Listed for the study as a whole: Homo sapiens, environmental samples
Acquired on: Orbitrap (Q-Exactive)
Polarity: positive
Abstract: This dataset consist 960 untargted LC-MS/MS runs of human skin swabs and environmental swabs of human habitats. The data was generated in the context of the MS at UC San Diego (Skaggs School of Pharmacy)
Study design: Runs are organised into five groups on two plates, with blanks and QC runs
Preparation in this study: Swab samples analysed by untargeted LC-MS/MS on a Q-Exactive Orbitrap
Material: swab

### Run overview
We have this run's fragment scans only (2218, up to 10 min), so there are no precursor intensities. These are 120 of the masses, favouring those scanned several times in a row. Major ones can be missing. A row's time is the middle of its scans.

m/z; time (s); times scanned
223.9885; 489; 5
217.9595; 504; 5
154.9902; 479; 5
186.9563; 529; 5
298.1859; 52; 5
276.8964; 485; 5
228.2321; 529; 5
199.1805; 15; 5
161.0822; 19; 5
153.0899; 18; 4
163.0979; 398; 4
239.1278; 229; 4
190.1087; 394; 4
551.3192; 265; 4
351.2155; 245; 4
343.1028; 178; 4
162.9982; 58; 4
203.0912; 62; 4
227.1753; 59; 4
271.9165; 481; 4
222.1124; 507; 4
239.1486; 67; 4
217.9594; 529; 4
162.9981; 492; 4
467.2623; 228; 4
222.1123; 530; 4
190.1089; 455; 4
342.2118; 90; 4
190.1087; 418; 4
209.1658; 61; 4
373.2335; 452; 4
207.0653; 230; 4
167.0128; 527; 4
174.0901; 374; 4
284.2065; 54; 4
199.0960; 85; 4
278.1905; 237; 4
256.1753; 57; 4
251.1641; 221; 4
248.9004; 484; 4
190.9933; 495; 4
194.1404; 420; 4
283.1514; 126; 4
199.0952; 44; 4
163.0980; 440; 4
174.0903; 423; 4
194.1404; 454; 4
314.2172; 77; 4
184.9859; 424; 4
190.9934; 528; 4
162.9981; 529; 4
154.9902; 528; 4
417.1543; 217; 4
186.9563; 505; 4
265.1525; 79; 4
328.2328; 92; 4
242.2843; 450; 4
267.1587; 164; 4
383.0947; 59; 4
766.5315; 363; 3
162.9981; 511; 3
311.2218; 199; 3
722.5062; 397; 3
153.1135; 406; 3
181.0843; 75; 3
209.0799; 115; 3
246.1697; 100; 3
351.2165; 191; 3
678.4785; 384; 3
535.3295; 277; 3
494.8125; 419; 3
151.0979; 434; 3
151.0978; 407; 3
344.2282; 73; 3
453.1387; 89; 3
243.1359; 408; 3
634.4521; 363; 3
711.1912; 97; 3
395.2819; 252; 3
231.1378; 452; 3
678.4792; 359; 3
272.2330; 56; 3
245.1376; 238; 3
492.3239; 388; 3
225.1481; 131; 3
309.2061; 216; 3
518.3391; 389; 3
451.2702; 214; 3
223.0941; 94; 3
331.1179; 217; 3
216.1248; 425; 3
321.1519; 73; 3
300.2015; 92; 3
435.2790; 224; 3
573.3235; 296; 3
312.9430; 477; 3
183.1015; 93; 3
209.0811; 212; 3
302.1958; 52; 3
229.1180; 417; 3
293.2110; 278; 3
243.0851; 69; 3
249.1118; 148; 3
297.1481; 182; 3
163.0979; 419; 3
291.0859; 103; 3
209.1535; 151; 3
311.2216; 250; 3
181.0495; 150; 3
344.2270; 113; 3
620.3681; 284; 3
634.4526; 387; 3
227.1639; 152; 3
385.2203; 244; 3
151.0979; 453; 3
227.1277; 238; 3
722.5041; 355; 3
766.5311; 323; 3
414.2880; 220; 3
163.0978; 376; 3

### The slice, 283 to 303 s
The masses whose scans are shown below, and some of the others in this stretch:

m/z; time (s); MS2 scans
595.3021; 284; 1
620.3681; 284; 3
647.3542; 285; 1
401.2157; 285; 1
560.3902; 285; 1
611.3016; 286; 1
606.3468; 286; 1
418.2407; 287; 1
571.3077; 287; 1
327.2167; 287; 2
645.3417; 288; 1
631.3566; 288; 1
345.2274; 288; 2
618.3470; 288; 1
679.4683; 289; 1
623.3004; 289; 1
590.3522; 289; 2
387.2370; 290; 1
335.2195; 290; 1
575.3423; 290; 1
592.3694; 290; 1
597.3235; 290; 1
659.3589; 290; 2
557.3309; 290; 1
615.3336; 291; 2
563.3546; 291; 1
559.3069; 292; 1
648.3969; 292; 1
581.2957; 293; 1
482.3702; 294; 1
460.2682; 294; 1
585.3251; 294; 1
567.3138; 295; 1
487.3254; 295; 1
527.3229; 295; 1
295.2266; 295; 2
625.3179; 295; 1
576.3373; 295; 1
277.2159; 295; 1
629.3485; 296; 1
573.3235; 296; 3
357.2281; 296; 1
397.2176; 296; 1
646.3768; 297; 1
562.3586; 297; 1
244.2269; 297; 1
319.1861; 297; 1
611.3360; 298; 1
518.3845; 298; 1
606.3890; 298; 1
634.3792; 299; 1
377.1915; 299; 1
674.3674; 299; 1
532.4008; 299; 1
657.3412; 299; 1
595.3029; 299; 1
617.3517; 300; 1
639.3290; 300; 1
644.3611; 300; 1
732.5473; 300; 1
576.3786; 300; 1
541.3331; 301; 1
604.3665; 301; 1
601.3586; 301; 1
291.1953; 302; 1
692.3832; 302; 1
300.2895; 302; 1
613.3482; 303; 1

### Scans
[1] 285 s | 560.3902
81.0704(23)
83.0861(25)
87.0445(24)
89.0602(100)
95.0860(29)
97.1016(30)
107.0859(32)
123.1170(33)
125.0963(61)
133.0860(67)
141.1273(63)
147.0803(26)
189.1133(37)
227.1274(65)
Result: Fragments with one fitting formula: 125.0963 C8H13O+, 123.1170 C9H15+, 107.0859 C8H11+, 97.1016 C7H13+, 95.0860 C7H11+, 89.0602 C4H9O2+, 87.0445 C4H7O2+, 83.0861 C6H11+, 81.0704 C6H9+. Formula candidates: C28H54N3O8+, score 0.33. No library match.

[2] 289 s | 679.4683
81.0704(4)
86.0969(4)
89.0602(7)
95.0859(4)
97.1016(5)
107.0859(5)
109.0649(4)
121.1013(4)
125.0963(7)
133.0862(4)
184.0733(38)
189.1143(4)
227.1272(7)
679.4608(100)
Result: Fragments with one fitting formula: 125.0963 C8H13O+, 121.1013 C9H13+, 109.0649 C7H9O+, 107.0859 C8H11+, 97.1016 C7H13+, 95.0859 C7H11+, 89.0602 C4H9O2+, 86.0969 C5H12N+, 81.0704 C6H9+. No confident formula. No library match.

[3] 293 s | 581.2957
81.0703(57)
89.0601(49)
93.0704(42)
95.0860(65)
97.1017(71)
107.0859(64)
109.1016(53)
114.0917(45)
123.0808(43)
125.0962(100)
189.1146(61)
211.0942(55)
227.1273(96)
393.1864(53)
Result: Fragments with one fitting formula: 125.0962 C8H13O+, 123.0808 C8H11O+, 114.0917 C6H12NO+, 109.1016 C8H13+, 107.0859 C8H11+, 97.1017 C7H13+, 95.0860 C7H11+, 93.0704 C7H9+, 89.0601 C4H9O2+, 81.0703 C6H9+. No confident formula. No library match.

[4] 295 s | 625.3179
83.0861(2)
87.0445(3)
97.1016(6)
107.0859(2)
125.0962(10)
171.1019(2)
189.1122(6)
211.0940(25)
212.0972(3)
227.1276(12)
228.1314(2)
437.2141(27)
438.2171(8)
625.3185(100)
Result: Best ion formula, uncertain: C30H50NaO12+.
Peak assignments: 83.0861 = C6H11+; 87.0445 = C4H7O2+; 97.1016 = C7H13+; 107.0859 = C8H11+; 125.0962 = C8H13O+; 171.1019 = C9H15O3+; 189.1122 = C9H17O4+; 211.0940 = C9H16NaO4+; 227.1276 = C12H19O4+; 437.2141 = C21H34NaO8+; 625.3185 = C30H50NaO12+ precursor

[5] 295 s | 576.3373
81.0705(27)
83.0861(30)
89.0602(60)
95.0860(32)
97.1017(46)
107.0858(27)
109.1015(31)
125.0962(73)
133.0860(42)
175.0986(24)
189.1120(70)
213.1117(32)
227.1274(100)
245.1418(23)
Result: Formula candidates: C28H50NO11+, score 0.76. Under C28H50NO11+: fragment formulas: 227.1274 C12H19O4+, 213.1117 C11H17O4+, 189.1120 C9H17O4+, 125.0962 C8H13O+, 109.1015 C8H13+, 107.0858 C8H11+, 97.1017 C7H13+, 95.0860 C7H11+, 89.0602 C4H9O2+, 83.0861 C6H11+, 81.0705 C6H9+. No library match.

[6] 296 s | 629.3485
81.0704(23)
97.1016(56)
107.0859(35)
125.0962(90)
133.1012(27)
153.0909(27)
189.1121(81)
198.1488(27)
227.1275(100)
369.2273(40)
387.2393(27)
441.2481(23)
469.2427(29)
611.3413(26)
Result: Precursor loses H2O to 611.3413. Fragments with one fitting formula: 125.0962 C8H13O+, 107.0859 C8H11+, 97.1016 C7H13+, 81.0704 C6H9+. No confident formula. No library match.

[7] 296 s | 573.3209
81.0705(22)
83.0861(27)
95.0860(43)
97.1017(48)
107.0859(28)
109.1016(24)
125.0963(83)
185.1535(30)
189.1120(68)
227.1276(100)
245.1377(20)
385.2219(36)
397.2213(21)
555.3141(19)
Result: Fragments with one fitting formula: 125.0963 C8H13O+, 109.1016 C8H13+, 107.0859 C8H11+, 97.1017 C7H13+, 95.0860 C7H11+, 83.0861 C6H11+, 81.0705 C6H9+. No confident formula. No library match.

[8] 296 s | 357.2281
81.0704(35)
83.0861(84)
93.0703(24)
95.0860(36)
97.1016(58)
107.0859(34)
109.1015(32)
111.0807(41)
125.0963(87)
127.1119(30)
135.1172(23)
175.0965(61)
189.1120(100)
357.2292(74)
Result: Fragments with one fitting formula: 135.1172 C10H15+, 127.1119 C8H15O+, 125.0963 C8H13O+, 111.0807 C7H11O+, 109.1015 C8H13+, 107.0859 C8H11+, 97.1016 C7H13+, 95.0860 C7H11+, 93.0703 C7H9+, 83.0861 C6H11+, 81.0704 C6H9+. Formula candidates: C19H33O6+, score 0.45. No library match.

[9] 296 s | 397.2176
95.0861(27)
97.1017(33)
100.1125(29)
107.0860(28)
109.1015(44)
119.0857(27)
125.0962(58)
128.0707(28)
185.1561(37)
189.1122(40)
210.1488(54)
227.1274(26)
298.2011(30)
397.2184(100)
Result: Fragments with one fitting formula: 128.0707 C6H10NO2+, 125.0962 C8H13O+, 119.0857 C9H11+, 109.1015 C8H13+, 107.0860 C8H11+, 100.1125 C6H14N+, 97.1017 C7H13+, 95.0861 C7H11+. No confident formula. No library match.

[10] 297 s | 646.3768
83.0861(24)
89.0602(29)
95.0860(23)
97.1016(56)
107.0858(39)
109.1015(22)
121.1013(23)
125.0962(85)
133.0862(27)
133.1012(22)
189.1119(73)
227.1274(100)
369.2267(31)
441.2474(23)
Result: Best ion formula, uncertain: C32H56NO12+. Another ion of the same compound would help confirm this.
Peak assignments: 83.0861 = C6H11+; 89.0602 = C4H9O2+; 95.0860 = C7H11+; 97.1016 = C7H13+; 107.0858 = C8H11+; 109.1015 = C8H13+; 121.1013 = C9H13+; 125.0962 = C8H13O+; 189.1119 = C9H17O4+; 227.1274 = C12H19O4+; 369.2267 = C20H33O6+; 441.2474 = C23H37O8+

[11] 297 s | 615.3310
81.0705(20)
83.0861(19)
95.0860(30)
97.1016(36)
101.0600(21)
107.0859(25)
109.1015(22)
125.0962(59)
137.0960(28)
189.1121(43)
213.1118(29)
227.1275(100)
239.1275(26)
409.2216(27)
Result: Fragments with one fitting formula: 125.0962 C8H13O+, 109.1015 C8H13+, 107.0859 C8H11+, 101.0600 C5H9O2+, 97.1016 C7H13+, 95.0860 C7H11+, 83.0861 C6H11+, 81.0705 C6H9+. Formula candidates: C38H47O7+, score 0.47. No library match.

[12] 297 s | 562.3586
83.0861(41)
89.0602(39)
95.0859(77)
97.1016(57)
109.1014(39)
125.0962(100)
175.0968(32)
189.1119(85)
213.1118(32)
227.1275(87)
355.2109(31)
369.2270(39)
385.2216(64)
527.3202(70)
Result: Best ion formula, uncertain: C28H52NO10+.
Peak assignments: 83.0861 = C6H11+; 89.0602 = C4H9O2+; 95.0859 = C7H11+; 97.1016 = C7H13+; 109.1014 = C8H13+; 125.0962 = C8H13O+; 175.0968 = C8H15O4+; 189.1119 = C9H17O4+; 213.1118 = C11H17O4+; 227.1275 = C12H19O4+; 355.2109 = C19H31O6+; 369.2270 = C20H33O6+; 385.2216 = C20H33O7+; 527.3202 = C28H47O9+

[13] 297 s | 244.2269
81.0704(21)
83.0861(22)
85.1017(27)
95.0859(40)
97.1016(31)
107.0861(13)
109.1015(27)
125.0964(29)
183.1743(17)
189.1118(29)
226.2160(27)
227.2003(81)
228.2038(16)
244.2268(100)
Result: [M+H]+ of C14H29NO2; a weak lead is N-lauroylethanolamine, CCCCCCCCCCCC(=O)NCCO or something close to it.
Peak assignments: 81.0704 = C6H9+; 83.0861 = C6H11+; 85.1017 = C6H13+; 95.0859 = C7H11+; 97.1016 = C7H13+; 107.0861 = C8H11+; 109.1015 = C8H13+; 125.0964 = C8H13O+; 183.1743 = C12H23O+; 226.2160 = C14H28NO+; 227.2003 = C14H27O2+; 244.2268 = C14H30NO2+ precursor

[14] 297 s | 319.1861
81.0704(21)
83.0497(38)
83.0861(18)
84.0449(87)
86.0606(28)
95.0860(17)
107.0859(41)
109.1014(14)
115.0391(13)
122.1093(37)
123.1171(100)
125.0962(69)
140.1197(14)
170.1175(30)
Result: Ion C14H27N2O6+, likely [M+NH4]+ of C14H23NO6; structure open. Class: Fatty Acyls. Another ion of the same compound would help confirm this.
Peak assignments: 81.0704 = C6H9+; 83.0497 = C5H7O+; 83.0861 = C6H11+; 84.0449 = C4H6NO+; 86.0606 = C4H8NO+; 95.0860 = C7H11+; 107.0859 = C8H11+; 109.1014 = C8H13+; 115.0391 = C5H7O3+; 123.1171 = C9H15+; 125.0962 = C8H13O+; 170.1175 = C9H16NO2+

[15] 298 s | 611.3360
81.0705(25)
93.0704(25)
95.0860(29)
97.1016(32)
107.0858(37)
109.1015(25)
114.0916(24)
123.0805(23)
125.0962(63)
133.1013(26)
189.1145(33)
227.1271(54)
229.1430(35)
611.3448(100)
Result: Fragments with one fitting formula: 125.0962 C8H13O+, 114.0916 C6H12NO+, 109.1015 C8H13+, 107.0858 C8H11+, 97.1016 C7H13+, 95.0860 C7H11+, 93.0704 C7H9+, 81.0705 C6H9+. No confident formula. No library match.

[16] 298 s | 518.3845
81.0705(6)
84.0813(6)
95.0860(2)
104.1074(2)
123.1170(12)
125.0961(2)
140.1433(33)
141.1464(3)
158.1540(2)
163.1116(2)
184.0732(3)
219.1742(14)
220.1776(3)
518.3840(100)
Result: Best ion formula, uncertain: C31H52NO5+.
Possible structures for C31H51NO5 [M+H]+ (probability): CCCCC(Cc1cc(C(C)(C)C)c(O)c(C(C)(C)C)c1)(C(=O)O)C(=O)OC1CC(C)(C)NC(C)(C)C1 (37%); none of these (63%)
Peak assignments: 81.0705 = C6H9+; 84.0813 = C5H10N+; 95.0860 = C7H11+; 104.1074 = C5H14NO+; 123.1170 = C9H15+; 125.0961 = C8H13O+; 140.1433 = C9H18N+; 158.1540 = C9H20NO+; 163.1116 = C11H15O+; 219.1742 = C15H23O+; 518.3840 = C31H52NO5+ precursor

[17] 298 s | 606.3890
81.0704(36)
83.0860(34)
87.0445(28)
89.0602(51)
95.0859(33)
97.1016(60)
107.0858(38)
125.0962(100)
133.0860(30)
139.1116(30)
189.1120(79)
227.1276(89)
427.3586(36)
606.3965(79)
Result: Fragments with one fitting formula: 125.0962 C8H13O+, 107.0858 C8H11+, 97.1016 C7H13+, 95.0859 C7H11+, 89.0602 C4H9O2+, 87.0445 C4H7O2+, 83.0860 C6H11+, 81.0704 C6H9+. No confident formula. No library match.

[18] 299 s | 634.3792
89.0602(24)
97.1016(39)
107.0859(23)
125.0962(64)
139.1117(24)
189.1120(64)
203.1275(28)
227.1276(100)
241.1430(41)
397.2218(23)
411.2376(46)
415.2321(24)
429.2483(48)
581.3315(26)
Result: Best ion formula, uncertain: C31H56NO12+.
Peak assignments: 89.0602 = C4H9O2+; 97.1016 = C7H13+; 107.0859 = C8H11+; 125.0962 = C8H13O+; 139.1117 = C9H15O+; 189.1120 = C9H17O4+; 203.1275 = C10H19O4+; 227.1276 = C12H19O4+; 241.1430 = C13H21O4+; 397.2218 = C21H33O7+; 411.2376 = C22H35O7+; 415.2321 = C21H35O8+; 429.2483 = C22H37O8+; 581.3315 = C31H49O10+

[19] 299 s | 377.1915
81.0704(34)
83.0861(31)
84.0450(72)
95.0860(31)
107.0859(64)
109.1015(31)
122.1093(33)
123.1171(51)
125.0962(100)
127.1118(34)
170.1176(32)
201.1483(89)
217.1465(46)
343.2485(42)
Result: Best ion formula, uncertain: C19H30NaO6+. Another ion of the same compound would help confirm this.
Peak assignments: 81.0704 = C6H9+; 83.0861 = C6H11+; 95.0860 = C7H11+; 107.0859 = C8H11+; 109.1015 = C8H13+; 123.1171 = C9H15+; 125.0962 = C8H13O+; 127.1118 = C8H15O+; 201.1483 = C11H21O3+

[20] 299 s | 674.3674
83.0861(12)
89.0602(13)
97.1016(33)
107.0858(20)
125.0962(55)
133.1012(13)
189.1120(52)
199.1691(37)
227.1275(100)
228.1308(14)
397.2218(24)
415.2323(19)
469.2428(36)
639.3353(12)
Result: Fragments with one fitting formula: 125.0962 C8H13O+, 107.0858 C8H11+, 97.1016 C7H13+, 89.0602 C4H9O2+, 83.0861 C6H11+. No confident formula. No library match.

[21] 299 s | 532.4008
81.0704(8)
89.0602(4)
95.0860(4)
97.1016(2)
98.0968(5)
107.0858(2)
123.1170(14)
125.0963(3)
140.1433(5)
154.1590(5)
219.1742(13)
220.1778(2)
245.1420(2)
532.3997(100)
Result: Formula candidates: C32H54NO5+, score 0.65. Under C32H54NO5+: peaks explained: 219.1742 C15H23O+, 154.1590 C10H20N+, 125.0963 C8H13O+, 123.1170 C9H15+, 107.0858 C8H11+, 97.1016 C7H13+, 95.0860 C7H11+, 81.0704 C6H9+. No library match.

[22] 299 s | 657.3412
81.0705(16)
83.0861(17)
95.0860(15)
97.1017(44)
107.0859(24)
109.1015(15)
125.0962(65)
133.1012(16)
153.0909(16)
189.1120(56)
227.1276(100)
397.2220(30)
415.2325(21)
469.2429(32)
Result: Best ion formula, uncertain: C31H54NaO13+. Another ion of the same compound would help confirm this.
Peak assignments: 81.0705 = C6H9+; 83.0861 = C6H11+; 95.0860 = C7H11+; 97.1017 = C7H13+; 107.0859 = C8H11+; 109.1015 = C8H13+; 125.0962 = C8H13O+; 153.0909 = C9H13O2+; 189.1120 = C9H17O4+; 227.1276 = C12H19O4+

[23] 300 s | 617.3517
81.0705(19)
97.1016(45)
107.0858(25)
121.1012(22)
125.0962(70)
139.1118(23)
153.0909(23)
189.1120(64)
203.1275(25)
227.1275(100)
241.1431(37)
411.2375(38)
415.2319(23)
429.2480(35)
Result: Best ion formula, uncertain: C31H53O12+.
Peak assignments: 81.0705 = C6H9+; 97.1016 = C7H13+; 107.0858 = C8H11+; 121.1012 = C9H13+; 125.0962 = C8H13O+; 139.1118 = C9H15O+; 153.0909 = C9H13O2+; 189.1120 = C9H17O4+; 203.1275 = C10H19O4+; 227.1275 = C12H19O4+; 241.1431 = C13H21O4+; 411.2375 = C22H35O7+; 415.2319 = C21H35O8+; 429.2480 = C22H37O8+

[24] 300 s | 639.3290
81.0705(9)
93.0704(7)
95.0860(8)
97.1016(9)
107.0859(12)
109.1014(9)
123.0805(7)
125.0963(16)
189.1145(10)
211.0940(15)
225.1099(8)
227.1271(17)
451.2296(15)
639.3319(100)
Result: Fragments with one fitting formula: 125.0963 C8H13O+, 123.0805 C8H11O+, 109.1014 C8H13+, 107.0859 C8H11+, 97.1016 C7H13+, 95.0860 C7H11+, 93.0704 C7H9+, 81.0705 C6H9+. No confident formula. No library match.

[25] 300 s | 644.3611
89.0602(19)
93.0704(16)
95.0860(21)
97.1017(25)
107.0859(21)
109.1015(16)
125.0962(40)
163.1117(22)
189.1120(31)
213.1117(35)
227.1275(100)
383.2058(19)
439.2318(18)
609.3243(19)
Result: Best ion formula, uncertain: C30H55NNaO12+. Another ion of the same compound would help confirm this.
Peak assignments: 89.0602 = C4H9O2+; 93.0704 = C7H9+; 95.0860 = C7H11+; 97.1017 = C7H13+; 107.0859 = C8H11+; 109.1015 = C8H13+; 125.0962 = C8H13O+; 163.1117 = C11H15O+; 189.1120 = C9H17O4+; 213.1117 = C11H17O4+; 227.1275 = C12H19O4+; 439.2318 = C21H36NaO8+

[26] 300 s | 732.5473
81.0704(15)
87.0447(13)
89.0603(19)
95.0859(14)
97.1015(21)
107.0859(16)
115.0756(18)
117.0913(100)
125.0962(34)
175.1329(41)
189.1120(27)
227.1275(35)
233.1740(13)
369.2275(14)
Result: Tentatively PPG (12), CC(O)COC(C)COC(C)COC(C)COC(C)COC(C)COC(C)COC(C)COC(C)COC(C)COC(C)COC(C)CO (C36H74O13, [M+NH4]+). Class: Organooxygen compounds.
Possible structures for C36H74O13 [M+NH4]+ (probability): PPG (12), CC(O)COC(C)COC(C)COC(C)COC(C)COC(C)COC(C)COC(C)COC(C)COC(C)COC(C)COC(C)CO (66%); OCCCOCCCOCCCOCCCOCCCOCCCOCCCOCCCOCCCOCCCOCCCOCCCO (5%); none of these (29%)
Peak assignments: 81.0704 = C6H9+; 87.0447 = C4H7O2+; 89.0603 = C4H9O2+; 95.0859 = C7H11+; 97.1015 = C7H13+; 107.0859 = C8H11+; 115.0756 = C6H11O2+; 117.0913 = C6H13O2+; 125.0962 = C8H13O+; 175.1329 = C9H19O3+; 189.1120 = C9H17O4+; 227.1275 = C12H19O4+; 233.1740 = C12H25O4+; 369.2275 = C20H33O6+

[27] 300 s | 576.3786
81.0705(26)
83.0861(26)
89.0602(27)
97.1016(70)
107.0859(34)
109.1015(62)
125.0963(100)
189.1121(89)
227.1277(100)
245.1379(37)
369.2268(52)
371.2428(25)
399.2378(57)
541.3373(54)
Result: Fragments with one fitting formula: 125.0963 C8H13O+, 109.1015 C8H13+, 107.0859 C8H11+, 97.1016 C7H13+, 89.0602 C4H9O2+, 83.0861 C6H11+, 81.0705 C6H9+. No confident formula. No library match.

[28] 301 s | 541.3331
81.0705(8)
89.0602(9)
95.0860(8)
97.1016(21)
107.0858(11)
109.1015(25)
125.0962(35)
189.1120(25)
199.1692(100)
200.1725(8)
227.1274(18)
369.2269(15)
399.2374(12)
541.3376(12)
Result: Best ion formula, uncertain: C27H50NaO9+. This spectrum alone may not be enough to confirm it.
Possible structures for C27H50O9 [M+Na]+ (probability): CCCCCCCCC(CC(=O)O)OC(=O)CC(CCCCCCC)OC1OC(C)C(O)C(O)C1O (in silico) (9%); CCCCCCCC(CC(=O)OC)OC(=O)CC(CCCCCCC)OC1OC(C)C(O)C(O)C1O (in silico) (3%); none of these (88%)
Peak assignments: 81.0705 = C6H9+; 89.0602 = C4H9O2+; 95.0860 = C7H11+; 97.1016 = C7H13+; 107.0858 = C8H11+; 109.1015 = C8H13+; 125.0962 = C8H13O+; 189.1120 = C9H17O4+; 199.1692 = C12H23O2+; 227.1274 = C12H19O4+; 541.3376 = C27H50NaO9+ precursor

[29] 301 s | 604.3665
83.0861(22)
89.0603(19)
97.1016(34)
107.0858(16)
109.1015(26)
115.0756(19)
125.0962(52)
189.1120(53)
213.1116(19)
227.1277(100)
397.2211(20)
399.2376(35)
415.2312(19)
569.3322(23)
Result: Best ion formula, uncertain: C30H54NO11+.
Peak assignments: 83.0861 = C6H11+; 89.0603 = C4H9O2+; 97.1016 = C7H13+; 107.0858 = C8H11+; 109.1015 = C8H13+; 115.0756 = C6H11O2+; 125.0962 = C8H13O+; 189.1120 = C9H17O4+; 213.1116 = C11H17O4+; 227.1277 = C12H19O4+; 397.2211 = C21H33O7+; 399.2376 = C21H35O7+; 569.3322 = C30H49O10+

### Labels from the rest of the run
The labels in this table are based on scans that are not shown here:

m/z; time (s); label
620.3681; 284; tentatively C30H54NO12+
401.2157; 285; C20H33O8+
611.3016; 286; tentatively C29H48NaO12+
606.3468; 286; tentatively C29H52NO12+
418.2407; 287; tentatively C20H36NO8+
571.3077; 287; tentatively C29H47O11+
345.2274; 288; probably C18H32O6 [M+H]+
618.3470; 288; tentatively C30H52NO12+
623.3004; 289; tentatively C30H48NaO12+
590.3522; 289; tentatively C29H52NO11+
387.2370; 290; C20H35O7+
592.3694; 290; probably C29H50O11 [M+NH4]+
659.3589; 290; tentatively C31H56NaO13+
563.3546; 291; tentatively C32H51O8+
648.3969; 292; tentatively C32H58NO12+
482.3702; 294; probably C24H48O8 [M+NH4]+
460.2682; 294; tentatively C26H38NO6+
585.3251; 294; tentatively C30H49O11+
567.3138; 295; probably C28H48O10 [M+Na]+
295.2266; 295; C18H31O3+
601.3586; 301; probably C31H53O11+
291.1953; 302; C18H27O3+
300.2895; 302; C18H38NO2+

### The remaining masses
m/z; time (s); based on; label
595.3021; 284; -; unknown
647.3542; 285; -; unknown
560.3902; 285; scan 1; unknown
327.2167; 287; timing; probably [M+H-H2O]+ of the molecule that gives 345.2274 (C18H32O6)
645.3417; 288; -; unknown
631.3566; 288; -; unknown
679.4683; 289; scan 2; unknown
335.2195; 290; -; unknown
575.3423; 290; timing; probably [M+H]+ of the molecule that gives 592.3694 (C29H50O11)
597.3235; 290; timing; probably [M+Na]+ of the molecule that gives 592.3694 (C29H50O11)
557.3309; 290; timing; probably [M+H-H2O]+ of the molecule that gives 592.3694 (C29H50O11)
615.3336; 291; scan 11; unknown
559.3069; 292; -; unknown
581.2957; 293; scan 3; unknown
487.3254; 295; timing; probably [M+Na]+ of the molecule that gives 482.3702 (C24H48O8)
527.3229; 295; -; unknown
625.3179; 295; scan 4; tentatively C30H50NaO12+
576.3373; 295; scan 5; unknown
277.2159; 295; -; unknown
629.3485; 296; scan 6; unknown
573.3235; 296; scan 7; unknown
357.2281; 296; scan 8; unknown
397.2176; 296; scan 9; unknown
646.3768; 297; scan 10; tentatively C32H56NO12+
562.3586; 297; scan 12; tentatively C28H52NO10+
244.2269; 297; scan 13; tentatively N-lauroylethanolamine or an isomer, C14H29NO2 [M+H]+
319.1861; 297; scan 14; probably C14H23NO6 [M+NH4]+
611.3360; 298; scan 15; unknown
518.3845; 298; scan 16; tentatively C31H52NO5+
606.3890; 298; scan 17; unknown
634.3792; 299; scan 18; tentatively C31H56NO12+
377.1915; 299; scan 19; tentatively C19H30NaO6+
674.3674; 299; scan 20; unknown
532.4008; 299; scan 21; unknown
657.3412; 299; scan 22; tentatively C31H54NaO13+
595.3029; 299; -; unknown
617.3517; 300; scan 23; tentatively C31H53O12+
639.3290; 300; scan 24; unknown
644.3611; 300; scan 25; tentatively C30H55NNaO12+
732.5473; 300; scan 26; tentatively PPG (12), C36H74O13 [M+NH4]+, usually a lab contaminant
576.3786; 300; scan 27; unknown
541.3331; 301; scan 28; tentatively C27H50NaO9+
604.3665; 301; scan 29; tentatively C30H54NO11+
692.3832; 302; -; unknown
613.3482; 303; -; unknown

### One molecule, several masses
- At 288 s, 2 masses probably come from one molecule, C18H32O6: 345.2274 [M+H]+ and 327.2167 [M+H-H2O]+.
- At 290 s, 4 masses probably come from one molecule, C29H50O11: 592.3694 [M+NH4]+, 575.3423 [M+H]+, 597.3235 [M+Na]+ and 557.3309 [M+H-H2O]+.
- At 294 s, 2 masses probably come from one molecule, C24H48O8: 482.3702 [M+NH4]+ and 487.3254 [M+Na]+.